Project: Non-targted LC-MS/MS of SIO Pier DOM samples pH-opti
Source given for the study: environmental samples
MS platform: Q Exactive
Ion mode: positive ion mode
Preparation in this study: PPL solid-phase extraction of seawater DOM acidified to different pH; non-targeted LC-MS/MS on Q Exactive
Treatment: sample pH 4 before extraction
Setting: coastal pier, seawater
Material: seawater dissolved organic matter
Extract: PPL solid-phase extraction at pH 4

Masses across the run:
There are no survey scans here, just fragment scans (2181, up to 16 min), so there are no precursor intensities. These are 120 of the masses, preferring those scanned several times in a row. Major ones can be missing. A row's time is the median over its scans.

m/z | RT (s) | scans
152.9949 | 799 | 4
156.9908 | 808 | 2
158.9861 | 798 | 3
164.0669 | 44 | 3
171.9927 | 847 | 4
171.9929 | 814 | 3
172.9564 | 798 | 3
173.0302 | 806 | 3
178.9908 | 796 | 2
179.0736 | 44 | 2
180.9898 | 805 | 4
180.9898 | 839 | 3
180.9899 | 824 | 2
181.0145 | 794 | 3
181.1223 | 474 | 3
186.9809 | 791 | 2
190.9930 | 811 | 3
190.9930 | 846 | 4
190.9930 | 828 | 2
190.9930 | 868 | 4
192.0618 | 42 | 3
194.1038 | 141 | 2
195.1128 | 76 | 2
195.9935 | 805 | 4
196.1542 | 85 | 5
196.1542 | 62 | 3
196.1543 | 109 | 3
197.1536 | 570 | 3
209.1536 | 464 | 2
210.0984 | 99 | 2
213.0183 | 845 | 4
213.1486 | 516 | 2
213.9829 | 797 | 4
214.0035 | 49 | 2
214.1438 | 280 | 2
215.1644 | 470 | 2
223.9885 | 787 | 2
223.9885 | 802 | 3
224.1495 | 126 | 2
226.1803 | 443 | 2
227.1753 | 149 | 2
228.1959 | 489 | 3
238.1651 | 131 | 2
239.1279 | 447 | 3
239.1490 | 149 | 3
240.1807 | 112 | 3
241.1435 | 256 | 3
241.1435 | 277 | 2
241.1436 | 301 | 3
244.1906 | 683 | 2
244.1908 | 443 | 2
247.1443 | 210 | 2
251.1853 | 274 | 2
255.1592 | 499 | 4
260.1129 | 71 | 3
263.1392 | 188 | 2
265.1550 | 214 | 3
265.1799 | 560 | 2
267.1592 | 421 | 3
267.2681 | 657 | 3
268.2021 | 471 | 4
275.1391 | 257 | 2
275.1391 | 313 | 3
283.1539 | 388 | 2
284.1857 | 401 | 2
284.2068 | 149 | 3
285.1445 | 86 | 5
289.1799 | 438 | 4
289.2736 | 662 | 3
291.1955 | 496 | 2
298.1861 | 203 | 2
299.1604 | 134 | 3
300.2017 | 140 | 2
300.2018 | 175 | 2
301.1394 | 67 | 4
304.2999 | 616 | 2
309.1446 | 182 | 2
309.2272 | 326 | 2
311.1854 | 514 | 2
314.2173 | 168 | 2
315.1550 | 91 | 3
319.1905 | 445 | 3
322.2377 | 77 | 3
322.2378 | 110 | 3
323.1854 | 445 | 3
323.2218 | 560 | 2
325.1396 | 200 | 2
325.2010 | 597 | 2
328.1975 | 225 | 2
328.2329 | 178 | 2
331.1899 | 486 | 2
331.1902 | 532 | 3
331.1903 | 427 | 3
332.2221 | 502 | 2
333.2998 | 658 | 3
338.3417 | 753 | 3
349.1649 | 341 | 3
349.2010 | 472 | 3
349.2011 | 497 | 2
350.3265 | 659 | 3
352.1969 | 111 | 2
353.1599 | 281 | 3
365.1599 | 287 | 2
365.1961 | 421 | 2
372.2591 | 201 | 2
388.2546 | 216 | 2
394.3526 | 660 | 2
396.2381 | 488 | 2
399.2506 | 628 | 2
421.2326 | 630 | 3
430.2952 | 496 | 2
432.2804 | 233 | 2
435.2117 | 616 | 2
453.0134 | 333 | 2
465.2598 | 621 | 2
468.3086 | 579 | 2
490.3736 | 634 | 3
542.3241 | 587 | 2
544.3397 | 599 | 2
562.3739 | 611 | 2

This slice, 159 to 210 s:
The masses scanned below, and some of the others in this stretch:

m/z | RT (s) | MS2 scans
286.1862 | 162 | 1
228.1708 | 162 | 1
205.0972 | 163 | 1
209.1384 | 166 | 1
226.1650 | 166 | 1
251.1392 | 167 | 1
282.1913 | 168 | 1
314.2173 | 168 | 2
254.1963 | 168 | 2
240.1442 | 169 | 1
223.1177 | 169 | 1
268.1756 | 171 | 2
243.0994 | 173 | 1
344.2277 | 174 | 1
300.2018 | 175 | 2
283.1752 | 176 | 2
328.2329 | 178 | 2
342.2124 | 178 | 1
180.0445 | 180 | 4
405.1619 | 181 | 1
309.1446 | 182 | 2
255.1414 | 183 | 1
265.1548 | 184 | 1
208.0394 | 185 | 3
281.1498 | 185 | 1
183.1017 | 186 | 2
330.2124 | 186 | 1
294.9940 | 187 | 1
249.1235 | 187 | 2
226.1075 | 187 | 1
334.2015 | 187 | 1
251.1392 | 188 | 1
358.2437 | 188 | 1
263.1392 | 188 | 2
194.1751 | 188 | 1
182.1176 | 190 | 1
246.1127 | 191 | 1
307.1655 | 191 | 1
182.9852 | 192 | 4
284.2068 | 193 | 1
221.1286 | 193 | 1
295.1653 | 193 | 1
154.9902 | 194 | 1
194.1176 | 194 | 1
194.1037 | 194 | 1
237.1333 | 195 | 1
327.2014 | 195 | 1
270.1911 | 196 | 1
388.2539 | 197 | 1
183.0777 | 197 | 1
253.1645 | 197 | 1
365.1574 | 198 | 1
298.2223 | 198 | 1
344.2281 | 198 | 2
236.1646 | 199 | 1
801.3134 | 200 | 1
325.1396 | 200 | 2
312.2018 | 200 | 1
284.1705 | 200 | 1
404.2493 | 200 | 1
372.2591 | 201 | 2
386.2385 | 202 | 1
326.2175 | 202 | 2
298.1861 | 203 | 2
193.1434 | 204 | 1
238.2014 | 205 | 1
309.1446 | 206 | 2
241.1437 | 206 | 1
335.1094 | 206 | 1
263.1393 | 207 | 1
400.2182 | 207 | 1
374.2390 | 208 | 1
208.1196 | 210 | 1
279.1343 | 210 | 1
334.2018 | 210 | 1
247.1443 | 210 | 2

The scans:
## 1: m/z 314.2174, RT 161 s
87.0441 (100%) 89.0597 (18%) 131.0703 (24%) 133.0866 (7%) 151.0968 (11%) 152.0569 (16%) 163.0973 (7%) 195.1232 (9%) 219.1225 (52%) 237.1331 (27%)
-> Ion formula probably C13H32NO7+. The call may need more than this one scan. Estimated probability 0.68.
Possible structures for C13H28O7 [M+NH4]+ (probability): hexaethylene glycol monomethyl ether, COCCOCCOCCOCCOCCOCCO: 21%; OCCCOCCOCCOCCOCCOCCO: 4%; not listed: 75%

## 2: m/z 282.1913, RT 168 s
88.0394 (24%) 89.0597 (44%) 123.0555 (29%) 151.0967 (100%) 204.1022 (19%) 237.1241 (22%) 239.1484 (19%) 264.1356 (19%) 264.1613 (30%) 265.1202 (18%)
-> Ion formula probably C12H28NO6+. Another ion of the same compound would help confirm this. Estimated probability 0.63.

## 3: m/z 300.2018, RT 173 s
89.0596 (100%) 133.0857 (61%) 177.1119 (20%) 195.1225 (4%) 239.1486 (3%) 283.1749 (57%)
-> Best structure, with high confidence: Hexaethylene glycol, OCCOCCOCCOCCOCCOCCO (C12H26O7, [M+NH4]+). Estimated probability 0.95. Likely class: Organooxygen compounds.
Possible structures for C12H26O7 [M+NH4]+ (probability): Hexaethylene glycol, OCCOCCOCCOCCOCCOCCO: 95%; not listed: 5%

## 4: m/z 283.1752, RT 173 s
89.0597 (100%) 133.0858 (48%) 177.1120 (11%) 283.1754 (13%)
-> Appears at about the same time as scan 3, and the two masses fit one molecule, C12H26O7, as [M+NH4]+ there and [M+H]+ here. [M+H]+ of Hexaethylene glycol (C12H26O7); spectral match. OCCOCCOCCOCCOCCOCCO. Class: Organic oxygen compounds > Organooxygen compounds.

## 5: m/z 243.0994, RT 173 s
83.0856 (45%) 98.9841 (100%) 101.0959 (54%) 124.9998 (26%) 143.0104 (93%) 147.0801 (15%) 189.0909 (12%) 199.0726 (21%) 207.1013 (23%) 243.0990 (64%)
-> [M+H]+ of C8H19O6P; best candidate, uncertain: 2-butoxyethyl 2-hydroxyethyl hydrogen phosphate, CCCCOCCOP(=O)(O)OCCO. Estimated probability 0.60. Likely class: Organic phosphoric acids and derivatives.
Possible structures for C8H19O6P [M+H]+ (probability): 2-butoxyethyl 2-hydroxyethyl hydrogen phosphate, CCCCOCCOP(=O)(O)OCCO: 60%; not listed: 40%

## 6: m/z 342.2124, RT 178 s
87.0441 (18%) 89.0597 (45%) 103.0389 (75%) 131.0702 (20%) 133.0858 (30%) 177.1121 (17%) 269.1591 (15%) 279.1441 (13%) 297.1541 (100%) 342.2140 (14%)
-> Losses from the precursor: C2H7N to 297.1541. [M+NH4]+ of C14H28O8; a weak lead is CCOC(=O)COCCOCCOCCOCCOCCO or something close to it. Estimated probability 0.51.
Possible structures for C14H28O8 [M+NH4]+ (probability): CCOC(=O)COCCOCCOCCOCCOCCO: 42%; not listed: 58%

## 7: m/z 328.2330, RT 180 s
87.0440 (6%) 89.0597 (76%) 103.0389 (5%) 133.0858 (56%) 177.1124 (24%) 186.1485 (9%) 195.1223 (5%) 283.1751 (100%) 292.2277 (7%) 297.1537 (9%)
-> Losses from the precursor: C2H7N to 283.1751. [M+NH4]+ of C14H30O7; best candidate, uncertain: CCOCCOCCOCCOCCOCCOCCO. Estimated probability 0.62. Likely class: Organooxygen compounds.
Possible structures for C14H30O7 [M+NH4]+ (probability): CCOCCOCCOCCOCCOCCOCCO: 62%; not listed: 38%

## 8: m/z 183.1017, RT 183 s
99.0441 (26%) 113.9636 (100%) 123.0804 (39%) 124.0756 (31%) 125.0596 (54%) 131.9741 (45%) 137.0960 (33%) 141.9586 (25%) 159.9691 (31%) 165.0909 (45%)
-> Losses from the precursor: H2O to 165.0909, CH2O2 to 137.0960, C2H4O2 to 123.0804. C10H15O3+; most likely C10H14O3 as [M+H]+. No structure assigned. Estimated probability 0.77.

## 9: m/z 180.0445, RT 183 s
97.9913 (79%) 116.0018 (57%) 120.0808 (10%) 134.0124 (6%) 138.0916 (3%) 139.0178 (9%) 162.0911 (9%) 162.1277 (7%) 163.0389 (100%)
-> Probably not a sample metabolite as such: calcium adduct ion, CaC6H10N3O+. A better scan would help confirm this. Estimated probability 0.77.

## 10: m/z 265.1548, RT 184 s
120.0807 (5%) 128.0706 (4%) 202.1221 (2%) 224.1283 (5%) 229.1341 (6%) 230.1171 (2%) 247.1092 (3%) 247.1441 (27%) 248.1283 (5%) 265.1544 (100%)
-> The ion is C14H21N2O3+. Estimated probability 0.97.

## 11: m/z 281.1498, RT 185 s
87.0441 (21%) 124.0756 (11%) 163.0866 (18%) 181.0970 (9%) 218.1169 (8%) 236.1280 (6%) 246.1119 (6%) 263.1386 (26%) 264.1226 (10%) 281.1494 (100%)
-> Losses from the precursor: NH3 to 264.1226, H2O to 263.1386, H2O + NH3 to 246.1119, CH3NO to 236.1280. Ion formula probably C14H21N2O4+. A better scan would help confirm this. Estimated probability 0.89.

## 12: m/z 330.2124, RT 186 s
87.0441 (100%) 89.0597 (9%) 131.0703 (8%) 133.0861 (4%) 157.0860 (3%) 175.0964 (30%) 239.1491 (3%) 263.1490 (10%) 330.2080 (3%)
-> C13H32NO8+; most likely C13H28O8 as [M+NH4]+. No structure assigned. A better scan would help confirm this. Estimated probability 0.75.

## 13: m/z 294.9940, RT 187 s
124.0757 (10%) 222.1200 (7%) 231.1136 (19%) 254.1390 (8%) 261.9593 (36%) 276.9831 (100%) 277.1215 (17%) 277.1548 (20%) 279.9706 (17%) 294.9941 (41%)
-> Losses from the precursor: H2O to 276.9831.

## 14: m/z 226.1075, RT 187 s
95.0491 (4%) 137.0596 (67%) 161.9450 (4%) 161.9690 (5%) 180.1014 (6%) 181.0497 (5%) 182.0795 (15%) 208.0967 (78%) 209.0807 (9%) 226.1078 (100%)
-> C11H16NO4+; most likely C11H15NO4 as [M+H]+. No structure assigned. Estimated probability 0.86.

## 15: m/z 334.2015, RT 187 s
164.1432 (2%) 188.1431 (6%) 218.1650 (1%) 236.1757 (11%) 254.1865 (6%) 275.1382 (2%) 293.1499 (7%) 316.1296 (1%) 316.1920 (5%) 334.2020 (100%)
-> Losses from the precursor: H2O to 316.1920, C6H10O4 to 188.1431. The ion is C19H28NO4+.

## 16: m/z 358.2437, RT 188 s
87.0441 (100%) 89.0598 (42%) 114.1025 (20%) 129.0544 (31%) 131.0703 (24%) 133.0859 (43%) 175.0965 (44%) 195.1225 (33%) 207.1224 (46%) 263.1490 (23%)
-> Low-mass fragments fit 133.0859 C6H13O3+, 131.0703 C6H11O3+, 129.0544 C6H9O3+, 89.0598 C4H9O2+, 87.0441 C4H7O2+. Commonly read as 133.0859 (polyethylene glycol unit), 89.0598 (polyethylene glycol unit), though other structures fit.

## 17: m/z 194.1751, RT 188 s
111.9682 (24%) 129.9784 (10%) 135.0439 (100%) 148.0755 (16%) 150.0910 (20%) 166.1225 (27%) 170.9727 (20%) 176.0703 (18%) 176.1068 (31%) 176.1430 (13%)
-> Unassigned.

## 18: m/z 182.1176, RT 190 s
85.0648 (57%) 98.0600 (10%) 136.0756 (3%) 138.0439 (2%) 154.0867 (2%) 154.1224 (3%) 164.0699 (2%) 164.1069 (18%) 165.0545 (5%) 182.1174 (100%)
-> The ion is C10H16NO2+. Estimated probability 1.00.

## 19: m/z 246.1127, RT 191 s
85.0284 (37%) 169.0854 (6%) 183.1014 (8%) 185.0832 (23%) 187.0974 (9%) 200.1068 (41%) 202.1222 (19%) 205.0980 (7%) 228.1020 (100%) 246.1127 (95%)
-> The ion is C14H16NO3+. Estimated probability 1.00.

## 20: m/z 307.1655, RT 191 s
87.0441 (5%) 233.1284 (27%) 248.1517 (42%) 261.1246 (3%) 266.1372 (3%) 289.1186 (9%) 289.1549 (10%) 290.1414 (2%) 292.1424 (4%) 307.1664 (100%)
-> Precursor ion composition C16H23N2O4+; no structure assigned.

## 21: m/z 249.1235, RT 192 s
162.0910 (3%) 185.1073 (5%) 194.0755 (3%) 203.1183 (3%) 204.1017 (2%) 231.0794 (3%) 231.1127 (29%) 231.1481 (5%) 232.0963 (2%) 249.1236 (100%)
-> The ion is C13H17N2O3+. Estimated probability 1.00.

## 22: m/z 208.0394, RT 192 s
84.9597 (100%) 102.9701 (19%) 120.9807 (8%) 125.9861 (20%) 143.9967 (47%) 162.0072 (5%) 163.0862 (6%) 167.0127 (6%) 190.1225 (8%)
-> Probably not a sample metabolite as such: calcium adduct ion, CaC7H10N3O2+. Estimated probability 0.80.

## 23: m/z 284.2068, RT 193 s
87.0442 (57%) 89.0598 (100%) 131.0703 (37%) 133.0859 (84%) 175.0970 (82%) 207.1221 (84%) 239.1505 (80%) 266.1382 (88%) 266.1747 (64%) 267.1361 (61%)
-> The ion is C12H30NO6+. A better scan would help confirm this.

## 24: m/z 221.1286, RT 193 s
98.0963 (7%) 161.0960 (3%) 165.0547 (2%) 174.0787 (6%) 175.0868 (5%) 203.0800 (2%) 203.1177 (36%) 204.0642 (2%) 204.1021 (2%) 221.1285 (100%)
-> The ion is C12H17N2O2+. Estimated probability 0.99.

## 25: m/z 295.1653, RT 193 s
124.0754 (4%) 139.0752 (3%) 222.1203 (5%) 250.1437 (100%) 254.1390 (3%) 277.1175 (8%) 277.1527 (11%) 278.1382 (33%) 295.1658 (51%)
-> The ion is C15H23N2O4+. Estimated probability 0.99.

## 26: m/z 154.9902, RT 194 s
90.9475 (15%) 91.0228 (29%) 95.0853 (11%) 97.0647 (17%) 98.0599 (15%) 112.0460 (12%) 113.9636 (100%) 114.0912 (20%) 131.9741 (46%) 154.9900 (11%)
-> Probably not a sample metabolite as such: iron adduct ion, FeC4H7N2O+. A better scan would help confirm this. Estimated probability 0.90.

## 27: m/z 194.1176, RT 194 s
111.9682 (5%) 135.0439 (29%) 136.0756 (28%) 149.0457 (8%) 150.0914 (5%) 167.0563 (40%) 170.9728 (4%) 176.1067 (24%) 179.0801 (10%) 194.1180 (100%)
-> Losses from the precursor: H2O to 176.1067, C3H9N to 135.0439. C11H16NO2+; most likely C11H15NO2 as [M+H]+. No structure assigned. Estimated probability 0.86.

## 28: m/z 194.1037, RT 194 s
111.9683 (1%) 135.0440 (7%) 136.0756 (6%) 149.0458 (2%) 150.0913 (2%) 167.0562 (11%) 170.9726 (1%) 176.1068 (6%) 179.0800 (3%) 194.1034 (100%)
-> Likely siloxane background ion. Estimated probability 0.95.

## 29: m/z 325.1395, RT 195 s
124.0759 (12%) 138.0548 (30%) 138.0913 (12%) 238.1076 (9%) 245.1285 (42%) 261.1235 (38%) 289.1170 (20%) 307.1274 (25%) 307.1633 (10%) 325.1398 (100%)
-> The ion is C15H21N2O6+. Estimated probability 0.98.

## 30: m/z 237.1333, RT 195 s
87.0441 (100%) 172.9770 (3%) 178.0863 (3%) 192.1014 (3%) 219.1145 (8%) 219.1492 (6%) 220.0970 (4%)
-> C10H21O6+; most likely C10H20O6 as [M+H]+. No structure assigned. Estimated probability 0.96.
Possible structures for C10H20O6 [M+H]+ (probability): 2-[2-[2-(2-hydroxyethoxy)ethoxy]ethoxy]ethyl acetate, CC(=O)OCCOCCOCCOCCO (in silico): 18%; not listed: 82%

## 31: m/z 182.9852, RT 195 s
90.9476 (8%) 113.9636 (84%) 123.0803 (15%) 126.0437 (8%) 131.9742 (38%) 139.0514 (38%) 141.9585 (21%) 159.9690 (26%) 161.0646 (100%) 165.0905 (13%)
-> Probably not a sample metabolite as such: iron adduct ion, FeC5H7N2O2+. A better scan would help confirm this. Estimated probability 0.92.

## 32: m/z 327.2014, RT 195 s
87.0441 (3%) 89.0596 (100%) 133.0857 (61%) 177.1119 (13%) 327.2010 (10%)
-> The ion is C14H31O8+. Estimated probability 1.00. Likely class: Organooxygen compounds.

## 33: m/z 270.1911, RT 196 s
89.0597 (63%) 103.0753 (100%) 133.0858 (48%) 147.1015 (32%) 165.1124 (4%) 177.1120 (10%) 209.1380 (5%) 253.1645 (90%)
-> Best structure, with high confidence: 2,5,8,11,14-Pentaoxahexadecan-16-ol, COCCOCCOCCOCCOCCO (C11H24O6, [M+NH4]+). Estimated probability 0.95. Likely class: Organooxygen compounds.
Possible structures for C11H24O6 [M+NH4]+ (probability): 2,5,8,11,14-Pentaoxahexadecan-16-ol, COCCOCCOCCOCCOCCO: 95%; not listed: 5%

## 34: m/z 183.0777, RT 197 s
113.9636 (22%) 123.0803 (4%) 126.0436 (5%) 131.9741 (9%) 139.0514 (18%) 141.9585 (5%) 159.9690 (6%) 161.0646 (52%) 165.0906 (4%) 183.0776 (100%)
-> Ion formula probably C6H16O4P+. The call may need more than this one scan.

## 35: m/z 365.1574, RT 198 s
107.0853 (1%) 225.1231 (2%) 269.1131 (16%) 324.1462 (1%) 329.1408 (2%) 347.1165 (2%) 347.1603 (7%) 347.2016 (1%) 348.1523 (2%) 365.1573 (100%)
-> Low-mass fragments fit 107.0853 C8H11+.

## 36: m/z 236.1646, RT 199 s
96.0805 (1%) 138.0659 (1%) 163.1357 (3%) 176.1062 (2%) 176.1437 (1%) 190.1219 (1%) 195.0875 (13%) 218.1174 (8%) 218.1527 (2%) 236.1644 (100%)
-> Losses from the precursor: H2O to 218.1527, C2H6O to 190.1219. Ion formula probably C14H22NO2+.

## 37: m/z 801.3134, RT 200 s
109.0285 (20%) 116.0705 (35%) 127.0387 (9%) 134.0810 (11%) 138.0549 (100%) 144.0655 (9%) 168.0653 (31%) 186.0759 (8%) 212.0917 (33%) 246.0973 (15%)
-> Ion formula probably C32H53N2O21+. Estimated probability 0.65.

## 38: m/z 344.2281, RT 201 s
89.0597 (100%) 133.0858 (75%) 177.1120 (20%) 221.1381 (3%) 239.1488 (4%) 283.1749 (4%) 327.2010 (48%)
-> Best structure, with high confidence: heptaethylene glycol, OCCOCCOCCOCCOCCOCCOCCO (C14H30O8, [M+NH4]+). Estimated probability 0.96. Likely class: Organooxygen compounds.
Possible structures for C14H30O8 [M+NH4]+ (probability): heptaethylene glycol, OCCOCCOCCOCCOCCOCCOCCO: 96%; not listed: 4%

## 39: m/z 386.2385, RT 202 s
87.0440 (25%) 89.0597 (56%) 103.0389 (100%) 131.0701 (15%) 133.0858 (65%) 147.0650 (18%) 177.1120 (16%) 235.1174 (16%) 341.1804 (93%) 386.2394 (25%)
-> C16H36NO9+; most likely C16H32O9 as [M+NH4]+. No structure assigned. Estimated probability 0.97.
Possible structures for C16H32O9 [M+NH4]+ (probability): CCOC(=O)COCCOCCOCCOCCOCCOCCO: 14%; not listed: 86%

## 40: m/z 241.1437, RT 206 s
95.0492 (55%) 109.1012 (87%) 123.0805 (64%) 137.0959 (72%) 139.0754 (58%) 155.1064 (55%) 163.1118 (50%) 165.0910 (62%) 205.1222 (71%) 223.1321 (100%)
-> C13H21O4+; most likely C13H20O4 as [M+H]+. No structure assigned. Estimated probability 0.75.

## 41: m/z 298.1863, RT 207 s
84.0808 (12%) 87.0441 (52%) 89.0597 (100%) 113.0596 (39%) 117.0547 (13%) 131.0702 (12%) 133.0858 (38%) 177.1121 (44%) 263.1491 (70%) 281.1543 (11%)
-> C12H28NO7+; most likely C12H24O7 as [M+NH4]+. No structure assigned. Estimated probability 0.95. Likely class: Organooxygen compounds.
Possible structures for C12H24O7 [M+NH4]+ (probability): O=CCOCCOCCOCCOCCOCCO: 15%; 1,4,7,10,13,16-hexaoxacyclooctadecan-2-ol, OC1COCCOCCOCCOCCOCCO1: 8%; 1,4,7,10,13-pentaoxacycloheptadecane-15,16-diol, OC1COCCOCCOCCOCCOCC1O: 7%; O=C(CCCO)OCCOCCOCCOCCO (in silico): 6%; not listed: 64%

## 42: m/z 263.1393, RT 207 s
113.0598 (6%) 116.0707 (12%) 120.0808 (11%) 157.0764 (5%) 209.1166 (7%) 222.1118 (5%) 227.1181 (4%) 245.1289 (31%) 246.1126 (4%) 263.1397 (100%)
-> Ion formula probably C14H19N2O3+. Estimated probability 0.84.

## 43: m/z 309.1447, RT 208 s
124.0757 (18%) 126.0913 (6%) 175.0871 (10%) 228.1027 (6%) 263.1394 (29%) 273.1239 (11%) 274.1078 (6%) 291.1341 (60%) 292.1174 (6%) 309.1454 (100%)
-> The ion is C15H21N2O5+. Estimated probability 0.99.

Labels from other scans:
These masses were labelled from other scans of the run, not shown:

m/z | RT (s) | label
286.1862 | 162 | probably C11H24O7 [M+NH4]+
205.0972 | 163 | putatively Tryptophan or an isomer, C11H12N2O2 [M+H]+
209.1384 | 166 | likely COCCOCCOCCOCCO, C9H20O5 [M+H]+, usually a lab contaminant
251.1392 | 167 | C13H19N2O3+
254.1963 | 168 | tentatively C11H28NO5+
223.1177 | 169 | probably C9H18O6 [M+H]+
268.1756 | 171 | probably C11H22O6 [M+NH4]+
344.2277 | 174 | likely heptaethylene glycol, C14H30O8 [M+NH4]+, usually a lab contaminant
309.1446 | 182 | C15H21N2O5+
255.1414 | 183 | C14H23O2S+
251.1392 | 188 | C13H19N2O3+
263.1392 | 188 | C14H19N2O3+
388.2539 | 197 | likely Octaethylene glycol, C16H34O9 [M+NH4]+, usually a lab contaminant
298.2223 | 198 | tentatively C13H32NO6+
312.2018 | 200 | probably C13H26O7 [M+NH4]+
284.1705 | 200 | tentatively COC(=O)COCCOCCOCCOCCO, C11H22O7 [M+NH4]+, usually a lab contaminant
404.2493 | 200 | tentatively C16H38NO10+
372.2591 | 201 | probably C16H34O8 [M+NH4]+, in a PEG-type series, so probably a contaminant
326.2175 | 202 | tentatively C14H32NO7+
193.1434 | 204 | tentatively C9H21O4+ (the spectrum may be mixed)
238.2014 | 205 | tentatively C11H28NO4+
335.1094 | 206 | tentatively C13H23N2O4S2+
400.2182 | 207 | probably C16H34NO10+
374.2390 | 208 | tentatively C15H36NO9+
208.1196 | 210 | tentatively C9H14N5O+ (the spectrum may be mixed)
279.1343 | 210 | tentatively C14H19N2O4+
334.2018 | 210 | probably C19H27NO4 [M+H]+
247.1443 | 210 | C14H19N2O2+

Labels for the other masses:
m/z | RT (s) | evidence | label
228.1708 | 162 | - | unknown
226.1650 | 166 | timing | probably [M+NH4]+ of the molecule that gives 209.1384 (likely COCCOCCOCCOCCO), usually a lab contaminant
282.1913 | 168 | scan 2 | tentatively C12H28NO6+
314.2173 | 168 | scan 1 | tentatively C13H32NO7+, in a PEG-type series, so probably a contaminant
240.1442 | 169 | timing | probably [M+NH4]+ of the molecule that gives 223.1177 (C9H18O6)
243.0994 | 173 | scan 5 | tentatively 2-butoxyethyl 2-hydroxyethyl hydrogen phosphate, C8H19O6P [M+H]+, usually a lab contaminant
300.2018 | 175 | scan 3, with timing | probably [M+NH4]+ of the molecule that gives 283.1752 (putatively Hexaethylene glycol), usually a lab contaminant
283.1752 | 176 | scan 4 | putatively Hexaethylene glycol, C12H26O7 [M+H]+, usually a lab contaminant
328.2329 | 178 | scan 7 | tentatively CCOCCOCCOCCOCCOCCOCCO, C14H30O7 [M+NH4]+, usually a lab contaminant
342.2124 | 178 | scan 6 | tentatively CCOC(=O)COCCOCCOCCOCCOCCO or an isomer, C14H28O8 [M+NH4]+, usually a lab contaminant
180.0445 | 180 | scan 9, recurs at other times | probably a calcium adduct ion (perhaps background, or a peak's tail)
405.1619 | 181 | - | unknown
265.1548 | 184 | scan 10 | C14H21N2O3+
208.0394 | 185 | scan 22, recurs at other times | probably a calcium adduct ion (perhaps background, or a peak's tail)
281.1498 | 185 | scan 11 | tentatively C14H21N2O4+
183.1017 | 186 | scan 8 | probably C10H14O3 [M+H]+
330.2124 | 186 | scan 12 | probably C13H28O8 [M+NH4]+
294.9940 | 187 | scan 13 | unknown
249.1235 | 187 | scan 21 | C13H17N2O3+
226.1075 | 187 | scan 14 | probably C11H15NO4 [M+H]+
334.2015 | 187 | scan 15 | probably C19H28NO4+
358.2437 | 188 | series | probably a PEG-type polymer or detergent, one of a series 44.026 Da apart in neutral mass
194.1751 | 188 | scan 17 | unknown
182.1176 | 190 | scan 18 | C10H16NO2+
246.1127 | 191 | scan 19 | C14H16NO3+
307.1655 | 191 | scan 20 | C16H23N2O4+
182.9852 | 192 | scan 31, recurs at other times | probably an iron adduct ion (perhaps background, or a peak's tail)
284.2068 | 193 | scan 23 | probably C12H30NO6+, in a PEG-type series, so probably a contaminant
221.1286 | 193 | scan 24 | C12H17N2O2+
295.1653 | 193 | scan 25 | C15H23N2O4+
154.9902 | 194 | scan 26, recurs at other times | probably an iron adduct ion (perhaps background, or a peak's tail)
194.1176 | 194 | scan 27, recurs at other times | probably C11H15NO2 [M+H]+ (perhaps background, or a peak's tail)
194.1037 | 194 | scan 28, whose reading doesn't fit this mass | unknown
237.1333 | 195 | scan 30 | probably C10H20O6 [M+H]+
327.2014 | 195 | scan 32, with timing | probably [M+H]+ of the molecule that gives 344.2281 (heptaethylene glycol), usually a lab contaminant
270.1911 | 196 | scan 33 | 2,5,8,11,14-Pentaoxahexadecan-16-ol, C11H24O6 [M+NH4]+, usually a lab contaminant
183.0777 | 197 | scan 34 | tentatively C6H16O4P+
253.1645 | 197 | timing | probably [M+H]+ of the molecule that gives 270.1911 (2,5,8,11,14-Pentaoxahexadecan-16-ol), usually a lab contaminant
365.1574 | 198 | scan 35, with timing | probably [M+K]+ of the molecule that gives 344.2281 (heptaethylene glycol), usually a lab contaminant
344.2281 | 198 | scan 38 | heptaethylene glycol, C14H30O8 [M+NH4]+, usually a lab contaminant
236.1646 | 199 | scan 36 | tentatively C14H22NO2+
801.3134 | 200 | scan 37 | tentatively C32H53N2O21+
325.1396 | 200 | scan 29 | C15H21N2O6+
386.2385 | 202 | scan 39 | probably C16H32O9 [M+NH4]+, in a PEG-type series, so probably a contaminant
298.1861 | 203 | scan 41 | probably C12H24O7 [M+NH4]+, in a PEG-type series, so probably a contaminant
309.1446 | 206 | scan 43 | C15H21N2O5+
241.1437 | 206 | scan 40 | probably C13H20O4 [M+H]+
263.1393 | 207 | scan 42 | tentatively C14H19N2O3+

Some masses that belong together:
- At 166 s, 2 masses probably come from one molecule, likely COCCOCCOCCOCCO (C9H20O5), usually a lab contaminant: 209.1384 [M+H]+ and 226.1650 [M+NH4]+.
- At 169 s, 2 masses probably come from one molecule, C9H18O6: 223.1177 [M+H]+ and 240.1442 [M+NH4]+.
- At 176 s, 2 masses probably come from one molecule, putatively Hexaethylene glycol (C12H26O7), usually a lab contaminant: 283.1752 [M+H]+ and 300.2018 [M+NH4]+.
- At 196 s, 2 masses probably come from one molecule, 2,5,8,11,14-Pentaoxahexadecan-16-ol (C11H24O6), usually a lab contaminant: 270.1911 [M+NH4]+ and 253.1645 [M+H]+.
- At 198 s, 3 masses probably come from one molecule, heptaethylene glycol (C14H30O8), usually a lab contaminant: 344.2281 [M+NH4]+, 327.2014 [M+H]+ and 365.1574 [M+K]+.